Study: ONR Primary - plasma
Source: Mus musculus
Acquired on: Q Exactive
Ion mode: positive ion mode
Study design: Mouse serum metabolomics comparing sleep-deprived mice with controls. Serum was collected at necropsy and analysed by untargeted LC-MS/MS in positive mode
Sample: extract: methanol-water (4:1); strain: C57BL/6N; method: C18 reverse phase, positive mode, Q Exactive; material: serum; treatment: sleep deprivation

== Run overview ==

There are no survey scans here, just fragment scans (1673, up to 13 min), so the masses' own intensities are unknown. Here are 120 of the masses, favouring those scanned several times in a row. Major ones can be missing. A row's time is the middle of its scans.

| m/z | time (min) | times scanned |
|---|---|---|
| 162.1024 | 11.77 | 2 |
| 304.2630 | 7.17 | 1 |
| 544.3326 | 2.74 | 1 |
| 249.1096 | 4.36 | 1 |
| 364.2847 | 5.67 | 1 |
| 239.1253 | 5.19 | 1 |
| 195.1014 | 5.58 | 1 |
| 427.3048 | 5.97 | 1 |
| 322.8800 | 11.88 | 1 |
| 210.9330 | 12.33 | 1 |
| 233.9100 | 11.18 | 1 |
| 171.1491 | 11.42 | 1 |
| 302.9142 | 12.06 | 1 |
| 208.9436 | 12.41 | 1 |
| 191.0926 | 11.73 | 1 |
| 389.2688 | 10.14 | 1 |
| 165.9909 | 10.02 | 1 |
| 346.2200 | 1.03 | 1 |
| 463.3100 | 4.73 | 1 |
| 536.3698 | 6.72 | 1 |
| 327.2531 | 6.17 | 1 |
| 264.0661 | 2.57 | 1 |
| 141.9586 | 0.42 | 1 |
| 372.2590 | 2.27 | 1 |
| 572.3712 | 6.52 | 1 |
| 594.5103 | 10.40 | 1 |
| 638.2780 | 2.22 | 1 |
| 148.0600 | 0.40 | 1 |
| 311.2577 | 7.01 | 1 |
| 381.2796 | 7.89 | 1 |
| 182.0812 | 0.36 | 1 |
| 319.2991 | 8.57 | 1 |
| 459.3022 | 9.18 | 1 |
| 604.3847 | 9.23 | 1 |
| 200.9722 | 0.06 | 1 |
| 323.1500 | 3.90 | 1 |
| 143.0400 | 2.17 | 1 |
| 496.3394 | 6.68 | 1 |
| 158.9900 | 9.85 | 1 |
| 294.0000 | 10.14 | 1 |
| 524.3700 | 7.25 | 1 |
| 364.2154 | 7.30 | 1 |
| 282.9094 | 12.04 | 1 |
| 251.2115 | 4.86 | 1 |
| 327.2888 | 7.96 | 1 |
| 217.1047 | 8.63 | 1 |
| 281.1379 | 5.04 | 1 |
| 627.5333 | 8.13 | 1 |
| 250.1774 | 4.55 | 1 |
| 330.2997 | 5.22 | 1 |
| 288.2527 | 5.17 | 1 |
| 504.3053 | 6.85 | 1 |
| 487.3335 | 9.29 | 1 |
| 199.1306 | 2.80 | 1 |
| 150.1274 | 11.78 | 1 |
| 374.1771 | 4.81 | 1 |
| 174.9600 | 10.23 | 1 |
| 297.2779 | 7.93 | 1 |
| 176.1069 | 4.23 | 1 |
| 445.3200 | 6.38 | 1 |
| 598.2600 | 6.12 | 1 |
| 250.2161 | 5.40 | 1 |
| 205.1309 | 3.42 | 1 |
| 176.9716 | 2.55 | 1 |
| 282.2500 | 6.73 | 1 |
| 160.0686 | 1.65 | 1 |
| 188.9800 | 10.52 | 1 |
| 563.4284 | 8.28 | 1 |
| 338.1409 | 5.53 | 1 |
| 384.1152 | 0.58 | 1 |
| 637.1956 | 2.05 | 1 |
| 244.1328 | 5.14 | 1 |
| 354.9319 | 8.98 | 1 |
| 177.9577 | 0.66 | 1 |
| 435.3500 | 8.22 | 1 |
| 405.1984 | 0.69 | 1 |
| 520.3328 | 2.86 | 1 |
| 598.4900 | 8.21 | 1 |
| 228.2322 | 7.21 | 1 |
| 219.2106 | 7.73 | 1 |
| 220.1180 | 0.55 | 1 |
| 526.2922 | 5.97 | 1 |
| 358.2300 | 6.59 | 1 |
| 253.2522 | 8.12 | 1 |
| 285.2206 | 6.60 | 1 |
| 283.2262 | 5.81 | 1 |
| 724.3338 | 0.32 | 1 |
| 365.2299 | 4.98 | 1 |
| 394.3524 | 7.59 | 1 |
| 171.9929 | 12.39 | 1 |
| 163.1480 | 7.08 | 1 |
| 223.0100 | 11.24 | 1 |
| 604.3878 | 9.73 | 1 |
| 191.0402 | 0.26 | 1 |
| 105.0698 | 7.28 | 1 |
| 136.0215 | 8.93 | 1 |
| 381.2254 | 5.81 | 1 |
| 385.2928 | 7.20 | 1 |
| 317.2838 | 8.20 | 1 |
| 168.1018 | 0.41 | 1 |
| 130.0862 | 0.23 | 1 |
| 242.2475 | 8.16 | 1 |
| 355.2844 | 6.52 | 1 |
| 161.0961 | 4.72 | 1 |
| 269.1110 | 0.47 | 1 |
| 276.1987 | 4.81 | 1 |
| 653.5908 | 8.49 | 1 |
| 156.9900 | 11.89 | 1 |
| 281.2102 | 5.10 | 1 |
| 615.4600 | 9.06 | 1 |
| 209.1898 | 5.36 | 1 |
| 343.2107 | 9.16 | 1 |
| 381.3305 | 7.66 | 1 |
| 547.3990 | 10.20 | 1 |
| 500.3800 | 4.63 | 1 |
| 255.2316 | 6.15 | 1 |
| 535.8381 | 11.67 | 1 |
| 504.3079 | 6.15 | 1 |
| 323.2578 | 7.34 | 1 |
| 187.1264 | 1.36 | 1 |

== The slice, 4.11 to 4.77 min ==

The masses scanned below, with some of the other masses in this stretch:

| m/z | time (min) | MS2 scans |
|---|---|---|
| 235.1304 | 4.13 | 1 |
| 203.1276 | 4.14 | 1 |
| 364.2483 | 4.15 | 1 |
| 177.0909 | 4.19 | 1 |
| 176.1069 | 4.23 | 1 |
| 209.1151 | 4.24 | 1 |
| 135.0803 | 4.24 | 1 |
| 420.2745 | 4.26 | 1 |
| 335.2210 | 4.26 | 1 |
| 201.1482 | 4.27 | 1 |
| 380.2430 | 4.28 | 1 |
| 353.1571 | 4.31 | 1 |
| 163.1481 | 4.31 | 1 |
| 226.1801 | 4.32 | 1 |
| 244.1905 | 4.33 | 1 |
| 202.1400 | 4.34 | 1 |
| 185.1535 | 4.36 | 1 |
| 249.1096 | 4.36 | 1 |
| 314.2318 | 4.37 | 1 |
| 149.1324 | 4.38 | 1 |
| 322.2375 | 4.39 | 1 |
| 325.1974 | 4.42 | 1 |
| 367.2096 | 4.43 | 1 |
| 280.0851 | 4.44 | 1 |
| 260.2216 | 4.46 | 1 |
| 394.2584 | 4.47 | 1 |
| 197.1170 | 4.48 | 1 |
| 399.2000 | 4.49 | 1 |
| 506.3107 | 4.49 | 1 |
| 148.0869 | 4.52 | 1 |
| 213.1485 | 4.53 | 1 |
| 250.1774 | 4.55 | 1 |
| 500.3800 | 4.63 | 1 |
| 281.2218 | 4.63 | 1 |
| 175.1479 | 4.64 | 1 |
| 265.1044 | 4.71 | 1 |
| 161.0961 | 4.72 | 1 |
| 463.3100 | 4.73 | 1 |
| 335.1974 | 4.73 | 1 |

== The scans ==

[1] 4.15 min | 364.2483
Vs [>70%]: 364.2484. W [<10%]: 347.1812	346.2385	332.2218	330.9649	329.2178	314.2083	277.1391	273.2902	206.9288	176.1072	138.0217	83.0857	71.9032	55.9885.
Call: Composition C21H34NO4+; not identified further. (p = 0.97).
Possible structures for C21H33NO4 [M+H]+ (probability):
4-(13-carboxytridecylamino)benzoic acid, O=C(O)CCCCCCCCCCCCCNc1ccc(C(=O)O)cc1 0.08
Cardiopetalidine, CCN1CC2(C)CCC(O)C34C5CC6CCC(O)(C5C6O)C(O)(CC23)C14 0.06
CCN1CC2(C)CCC(O)C34C5CC6C(O)CC(O)(C(CC23)C14)C5C6O 0.05
not listed 0.81
Peak assignments:
364.2484 C21H34NO4+ precursor
346.2385 C21H32NO3+ loss of H2O
332.2218 C20H30NO3+ loss of CH4O
176.1072 C11H14NO+ loss of C10H20O3
83.0857 C6H11+

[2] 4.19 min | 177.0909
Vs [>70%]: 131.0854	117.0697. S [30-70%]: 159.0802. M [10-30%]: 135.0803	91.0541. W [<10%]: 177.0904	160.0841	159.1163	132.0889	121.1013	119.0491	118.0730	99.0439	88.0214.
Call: Likely formula C11H12O2 ([M+H]+, ion C11H13O2+). (p = 0.98).
Peak assignments:
177.0904 C11H13O2+ precursor
159.0802 C11H11O+ loss of H2O
135.0803 C9H11O+ loss of C2H2O
131.0854 C10H11+ loss of CH2O2
119.0491 C8H7O+ loss of C3H6O
117.0697 C9H9+ loss of C2H4O2
99.0439 C5H7O2+ loss of C6H6
91.0541 C7H7+ loss of C4H6O2

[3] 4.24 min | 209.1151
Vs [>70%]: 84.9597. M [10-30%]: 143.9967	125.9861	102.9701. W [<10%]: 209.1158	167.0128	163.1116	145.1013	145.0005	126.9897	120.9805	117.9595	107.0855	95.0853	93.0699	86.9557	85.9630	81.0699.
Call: Tentative composition C10H18NaO3+. This spectrum alone may not be enough to confirm it. Much of the strong signal is not assigned to this ion.

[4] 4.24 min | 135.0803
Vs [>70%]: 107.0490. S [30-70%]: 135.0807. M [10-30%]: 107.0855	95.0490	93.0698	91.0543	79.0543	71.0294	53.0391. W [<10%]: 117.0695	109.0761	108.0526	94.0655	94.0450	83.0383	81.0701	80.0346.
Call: Composition C9H11O+; not identified further. (p = 0.99).
Peak assignments:
135.0807 C9H11O+ precursor
107.0855 C8H11+ loss of CO
107.0490 C7H7O+ loss of C2H4
95.0490 C6H7O+ loss of C3H4
93.0698 C7H9+ loss of C2H2O
91.0543 C7H7+ loss of C2H4O
79.0543 C6H7+ loss of C3H4O
53.0391 C4H5+ loss of C5H6O

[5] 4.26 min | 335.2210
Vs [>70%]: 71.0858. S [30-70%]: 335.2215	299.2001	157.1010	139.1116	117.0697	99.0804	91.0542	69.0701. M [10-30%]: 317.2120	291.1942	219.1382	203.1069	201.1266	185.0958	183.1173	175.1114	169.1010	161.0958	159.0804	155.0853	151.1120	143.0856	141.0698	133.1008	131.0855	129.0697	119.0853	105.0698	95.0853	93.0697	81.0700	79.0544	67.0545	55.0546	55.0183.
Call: Composition C20H31O4+; not identified further. (p = 1.00).
Peak assignments:
335.2215 C20H31O4+ precursor
317.2120 C20H29O3+ loss of H2O
299.2001 C20H27O2+ loss of 2 H2O
219.1382 C14H19O2+ loss of C6H12O2
203.1069 C13H15O2+ loss of C7H16O2
201.1266 C14H17O+ loss of C6H14O3
183.1173 C14H15+
175.1114 C12H15O+ loss of C8H16O3
169.1010 C13H13+
161.0958 C11H13O+ loss of C9H18O3
159.0804 C11H11O+ loss of C9H20O3
157.1010 C12H13+ loss of C8H18O4
155.0853 C12H11+
151.1120 C10H15O+ loss of C10H16O3
143.0856 C11H11+ loss of C9H20O4
141.0698 C11H9+
139.1116 C9H15O+ loss of C11H16O3
133.1008 C10H13+
131.0855 C10H11+
129.0697 C10H9+
119.0853 C9H11+
117.0697 C9H9+
105.0698 C8H9+
99.0804 C6H11O+
95.0853 C7H11+
93.0697 C7H9+
91.0542 C7H7+
81.0700 C6H9+
79.0544 C6H7+
71.0858 C5H11+
69.0701 C5H9+
67.0545 C5H7+
55.0546 C4H7+
55.0183 C3H3O+

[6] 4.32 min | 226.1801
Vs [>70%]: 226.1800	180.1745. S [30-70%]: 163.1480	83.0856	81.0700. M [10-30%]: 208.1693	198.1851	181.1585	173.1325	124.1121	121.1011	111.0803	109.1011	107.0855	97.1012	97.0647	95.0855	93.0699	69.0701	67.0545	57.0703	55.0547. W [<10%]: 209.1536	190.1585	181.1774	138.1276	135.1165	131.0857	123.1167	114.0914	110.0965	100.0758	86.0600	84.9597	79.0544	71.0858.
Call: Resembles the [M+H-H2O]+ spectrum of FA 13:1;O2 (m/z 227.1642); the precursor differs by +HN -O. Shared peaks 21, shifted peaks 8. Ion formula C13H24NO2+. Most simply O replaced by NH (such as acid to amide), position undetermined. The link is tentative.
Peak assignments:
226.1800 C13H24NO2+ precursor
181.1585 C12H21O+ loss of CH3NO
180.1745 C12H22N+ loss of CH2O2
163.1480 C12H19+ loss of CH5NO2
138.1276 C9H16N+ loss of C4H8O2
135.1165 C10H15+ loss of C3H9NO2
124.1121 C8H14N+ loss of C5H10O2
123.1167 C9H15+ loss of C4H9NO2
121.1011 C9H13+ loss of C4H11NO2
114.0914 C6H12NO+ loss of C7H12O
111.0803 C7H11O+ loss of C6H13NO
110.0965 C7H12N+ loss of C6H12O2
109.1011 C8H13+ loss of C5H11NO2
107.0855 C8H11+ loss of C5H13NO2
100.0758 C5H10NO+ loss of C8H14O
97.1012 C7H13+ loss of C6H11NO2
97.0647 C6H9O+ loss of C7H15NO
95.0855 C7H11+ loss of C6H13NO2
93.0699 C7H9+ loss of C6H15NO2
83.0856 C6H11+ loss of C7H13NO2
81.0700 C6H9+ loss of C7H15NO2
79.0544 C6H7+ loss of C7H17NO2
71.0858 C5H11+ loss of C8H13NO2
69.0701 C5H9+ loss of C8H15NO2
67.0545 C5H7+ loss of C8H17NO2
57.0703 C4H9+ loss of C9H15NO2
55.0547 C4H7+ loss of C9H17NO2

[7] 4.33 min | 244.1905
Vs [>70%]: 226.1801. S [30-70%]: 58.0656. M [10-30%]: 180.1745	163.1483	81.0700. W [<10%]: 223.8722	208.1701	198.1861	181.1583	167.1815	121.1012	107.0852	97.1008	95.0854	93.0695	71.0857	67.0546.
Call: Likely formula C13H25NO3 ([M+H]+, ion C13H26NO3+). (p = 0.94). Likely class: Fatty Acyls.
Possible structures for C13H25NO3 [M+H]+ (probability):
13-amino-13-oxotridecanoic acid, NC(=O)CCCCCCCCCCCC(=O)O (in silico) 0.21
not listed 0.79
Peak assignments:
226.1801 C13H24NO2+ loss of H2O
208.1701 C13H22NO+ loss of 2 H2O
198.1861 C12H24NO+ loss of CH2O2
181.1583 C12H21O+ loss of CH5NO2
180.1745 C12H22N+ loss of CH2O2 + H2O
163.1483 C12H19+
121.1012 C9H13+
107.0852 C8H11+
97.1008 C7H13+ loss of C6H13NO3
95.0854 C7H11+ loss of C6H15NO3
93.0695 C7H9+
81.0700 C6H9+ loss of C7H17NO3
71.0857 C5H11+ loss of C8H15NO3
67.0546 C5H7+ loss of C8H19NO3
58.0656 C3H8N+ loss of C10H18O3

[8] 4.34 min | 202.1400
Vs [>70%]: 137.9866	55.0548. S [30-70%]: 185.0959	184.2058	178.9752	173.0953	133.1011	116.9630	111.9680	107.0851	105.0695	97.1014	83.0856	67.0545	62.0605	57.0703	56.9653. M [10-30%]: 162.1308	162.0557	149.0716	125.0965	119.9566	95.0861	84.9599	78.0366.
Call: Fragments with one fitting formula: 62.0605 C2H8NO+.

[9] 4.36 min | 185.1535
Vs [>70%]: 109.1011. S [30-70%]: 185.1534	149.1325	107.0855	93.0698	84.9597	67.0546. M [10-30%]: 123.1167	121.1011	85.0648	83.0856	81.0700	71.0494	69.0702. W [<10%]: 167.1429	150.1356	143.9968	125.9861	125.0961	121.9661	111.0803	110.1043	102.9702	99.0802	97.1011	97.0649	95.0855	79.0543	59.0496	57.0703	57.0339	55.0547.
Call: Composition C11H21O2+; not identified further. (p = 1.00).
Possible structures (probability):
undecane-2,10-dione, CC(=O)CCCCCCCC(C)=O as [M+H]+ 0.11
4,6-dihydroxy-9-methyldecan-2-one, CC(=O)CC(O)CC(O)CCC(C)C as [M+H-H2O]+ 0.04
not listed 0.85
Peak assignments:
185.1534 C11H21O2+ precursor
167.1429 C11H19O+ loss of H2O
149.1325 C11H17+ loss of 2 H2O
123.1167 C9H15+ loss of C2H6O2
121.1011 C9H13+
109.1011 C8H13+ loss of C3H8O2
107.0855 C8H11+
97.1011 C7H13+ loss of C4H8O2
95.0855 C7H11+ loss of C4H10O2
93.0698 C7H9+
85.0648 C5H9O+ loss of C6H12O
83.0856 C6H11+ loss of C5H10O2
81.0700 C6H9+ loss of C5H12O2
79.0543 C6H7+
71.0494 C4H7O+ loss of C7H14O
69.0702 C5H9+ loss of C6H12O2
67.0546 C5H7+ loss of C6H14O2
57.0703 C4H9+ loss of C7H12O2
55.0547 C4H7+ loss of C7H14O2

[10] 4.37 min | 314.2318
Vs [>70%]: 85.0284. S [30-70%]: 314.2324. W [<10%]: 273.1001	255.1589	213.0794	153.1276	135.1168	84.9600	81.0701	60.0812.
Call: Fragments are those of a acylcarnitine. Mass fits CAR 10:1, C17H31NO4, as [M+H]+.
Peak assignments:
314.2324 C17H32NO4+ precursor
255.1589 C14H23O4+ loss of C3H9N
85.0284 C4H5O2+
60.0812 C3H10N+

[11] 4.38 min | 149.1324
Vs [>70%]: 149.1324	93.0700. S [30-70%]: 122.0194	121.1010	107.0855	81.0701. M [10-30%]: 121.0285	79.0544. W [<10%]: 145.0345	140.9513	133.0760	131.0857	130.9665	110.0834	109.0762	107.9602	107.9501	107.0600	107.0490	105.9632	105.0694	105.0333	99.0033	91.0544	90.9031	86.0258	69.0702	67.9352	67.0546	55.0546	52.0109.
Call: Composition C11H17+; not identified further. (p = 1.00).
Peak assignments:
149.1324 C11H17+ precursor
121.1010 C9H13+ loss of C2H4
107.0855 C8H11+ loss of C3H6
105.0694 C8H9+ loss of C3H8
93.0700 C7H9+ loss of C4H8
91.0544 C7H7+ loss of C4H10
81.0701 C6H9+ loss of C5H8
79.0544 C6H7+ loss of C5H10
69.0702 C5H9+ loss of C6H8
67.0546 C5H7+ loss of C6H10
55.0546 C4H7+ loss of C7H10

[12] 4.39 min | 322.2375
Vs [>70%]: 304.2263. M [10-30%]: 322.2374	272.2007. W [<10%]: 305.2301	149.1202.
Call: Likely formula C19H31NO3 ([M+H]+, ion C19H32NO3+). (p = 0.99).
Peak assignments:
322.2374 C19H32NO3+ precursor
304.2263 C19H30NO2+ loss of H2O
272.2007 C18H26NO+

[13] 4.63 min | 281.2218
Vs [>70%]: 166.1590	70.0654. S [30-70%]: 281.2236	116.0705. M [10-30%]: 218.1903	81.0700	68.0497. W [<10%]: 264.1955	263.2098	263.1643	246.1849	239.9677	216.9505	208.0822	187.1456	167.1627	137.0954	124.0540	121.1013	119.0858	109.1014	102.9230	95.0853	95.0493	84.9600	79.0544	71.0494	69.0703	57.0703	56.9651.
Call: Tentative composition C16H29N2O2+. (p = 0.68). Likely class: Carboxylic acids and derivatives.
Peak assignments:
281.2236 C16H29N2O2+ precursor
246.1849 C16H24NO+ loss of H2O + NH3
218.1903 C15H24N+ loss of CH5NO2
166.1590 C11H20N+ loss of C5H9NO2
116.0705 C5H10NO2+ loss of C11H19N
95.0853 C7H11+ loss of C9H18N2O2
81.0700 C6H9+
70.0654 C4H8N+
68.0497 C4H6N+
57.0703 C4H9+

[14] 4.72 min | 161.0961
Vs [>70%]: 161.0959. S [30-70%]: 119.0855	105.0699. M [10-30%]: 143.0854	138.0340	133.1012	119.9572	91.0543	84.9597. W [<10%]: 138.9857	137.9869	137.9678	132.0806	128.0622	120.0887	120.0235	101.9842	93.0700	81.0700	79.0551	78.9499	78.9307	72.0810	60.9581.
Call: Composition C11H13O+; not identified further. (p = 0.99).
Peak assignments:
161.0959 C11H13O+ precursor
143.0854 C11H11+ loss of H2O
133.1012 C10H13+ loss of CO
119.0855 C9H11+ loss of C2H2O
105.0699 C8H9+ loss of C3H4O
93.0700 C7H9+ loss of C4H4O
91.0543 C7H7+ loss of C4H6O
81.0700 C6H9+ loss of C5H4O
79.0551 C6H7+ loss of C5H6O

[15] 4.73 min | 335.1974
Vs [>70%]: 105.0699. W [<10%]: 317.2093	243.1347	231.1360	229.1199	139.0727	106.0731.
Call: Likely formula C19H22N6 ([M+H]+, ion C19H23N6+). (p = 0.98).
Possible structures for C19H22N6 [M+H]+ (probability):
2-N,4-N-bis(2-phenylethyl)-1,3,5-triazine-2,4,6-triamine, Nc1nc(NCCc2ccccc2)nc(NCCc2ccccc2)n1 0.05
Cc1ccccc1CNc1nc(N)nc(NCc2ccccc2C)n1 (in silico) 0.05
Cc1ccc(CNc2nc(N)nc(NCc3ccc(C)cc3)n2)cc1 (in silico) 0.03
not listed 0.87
Peak assignments:
243.1347 C12H15N6+ loss of C7H8
105.0699 C8H9+

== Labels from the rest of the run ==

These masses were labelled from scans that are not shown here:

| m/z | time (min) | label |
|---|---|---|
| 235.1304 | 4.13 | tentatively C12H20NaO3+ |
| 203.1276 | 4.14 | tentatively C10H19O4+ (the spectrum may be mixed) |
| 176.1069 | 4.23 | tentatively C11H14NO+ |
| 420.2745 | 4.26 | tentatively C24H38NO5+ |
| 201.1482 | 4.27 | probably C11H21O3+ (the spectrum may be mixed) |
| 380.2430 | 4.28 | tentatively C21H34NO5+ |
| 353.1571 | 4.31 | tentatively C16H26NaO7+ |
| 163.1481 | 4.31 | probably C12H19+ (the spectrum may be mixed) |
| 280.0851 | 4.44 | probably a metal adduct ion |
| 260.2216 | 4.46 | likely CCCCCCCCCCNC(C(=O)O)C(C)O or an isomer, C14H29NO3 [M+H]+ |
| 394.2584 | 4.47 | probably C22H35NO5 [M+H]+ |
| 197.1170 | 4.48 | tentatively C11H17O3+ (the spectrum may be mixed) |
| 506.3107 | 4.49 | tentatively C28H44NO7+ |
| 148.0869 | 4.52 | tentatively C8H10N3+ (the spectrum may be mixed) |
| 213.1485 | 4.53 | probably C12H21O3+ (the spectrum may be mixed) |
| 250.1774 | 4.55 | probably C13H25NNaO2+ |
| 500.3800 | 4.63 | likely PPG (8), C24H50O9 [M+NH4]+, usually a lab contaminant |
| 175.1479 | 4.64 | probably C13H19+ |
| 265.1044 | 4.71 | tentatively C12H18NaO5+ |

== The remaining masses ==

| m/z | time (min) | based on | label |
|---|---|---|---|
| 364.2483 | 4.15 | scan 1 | C21H34NO4+ |
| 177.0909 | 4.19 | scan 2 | probably C11H12O2 [M+H]+ |
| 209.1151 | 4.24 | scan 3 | tentatively C10H18NaO3+ (the spectrum may be mixed) |
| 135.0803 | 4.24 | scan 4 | C9H11O+ |
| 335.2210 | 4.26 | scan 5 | C20H31O4+ |
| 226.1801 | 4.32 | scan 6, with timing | probably [M+H-H2O]+ of the molecule that gives 244.1905 (C13H25NO3) |
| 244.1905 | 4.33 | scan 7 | probably C13H25NO3 [M+H]+ |
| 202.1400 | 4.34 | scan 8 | unassigned |
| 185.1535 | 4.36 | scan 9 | C11H21O2+ |
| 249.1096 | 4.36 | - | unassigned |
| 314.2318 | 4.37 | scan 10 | CAR 10:1, C17H31NO4 [M+H]+ |
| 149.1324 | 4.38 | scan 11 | C11H17+ |
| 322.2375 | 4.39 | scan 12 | probably C19H31NO3 [M+H]+ |
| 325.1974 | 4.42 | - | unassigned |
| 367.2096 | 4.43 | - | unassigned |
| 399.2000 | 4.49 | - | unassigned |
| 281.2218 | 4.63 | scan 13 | tentatively C16H29N2O2+ |
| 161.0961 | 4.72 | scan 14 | C11H13O+ |
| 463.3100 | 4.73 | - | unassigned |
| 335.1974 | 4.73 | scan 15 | probably C19H22N6 [M+H]+ |

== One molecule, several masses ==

- At 4.33 min, 2 masses probably come from one molecule, C13H25NO3: 244.1905 [M+H]+ and 226.1801 [M+H-H2O]+.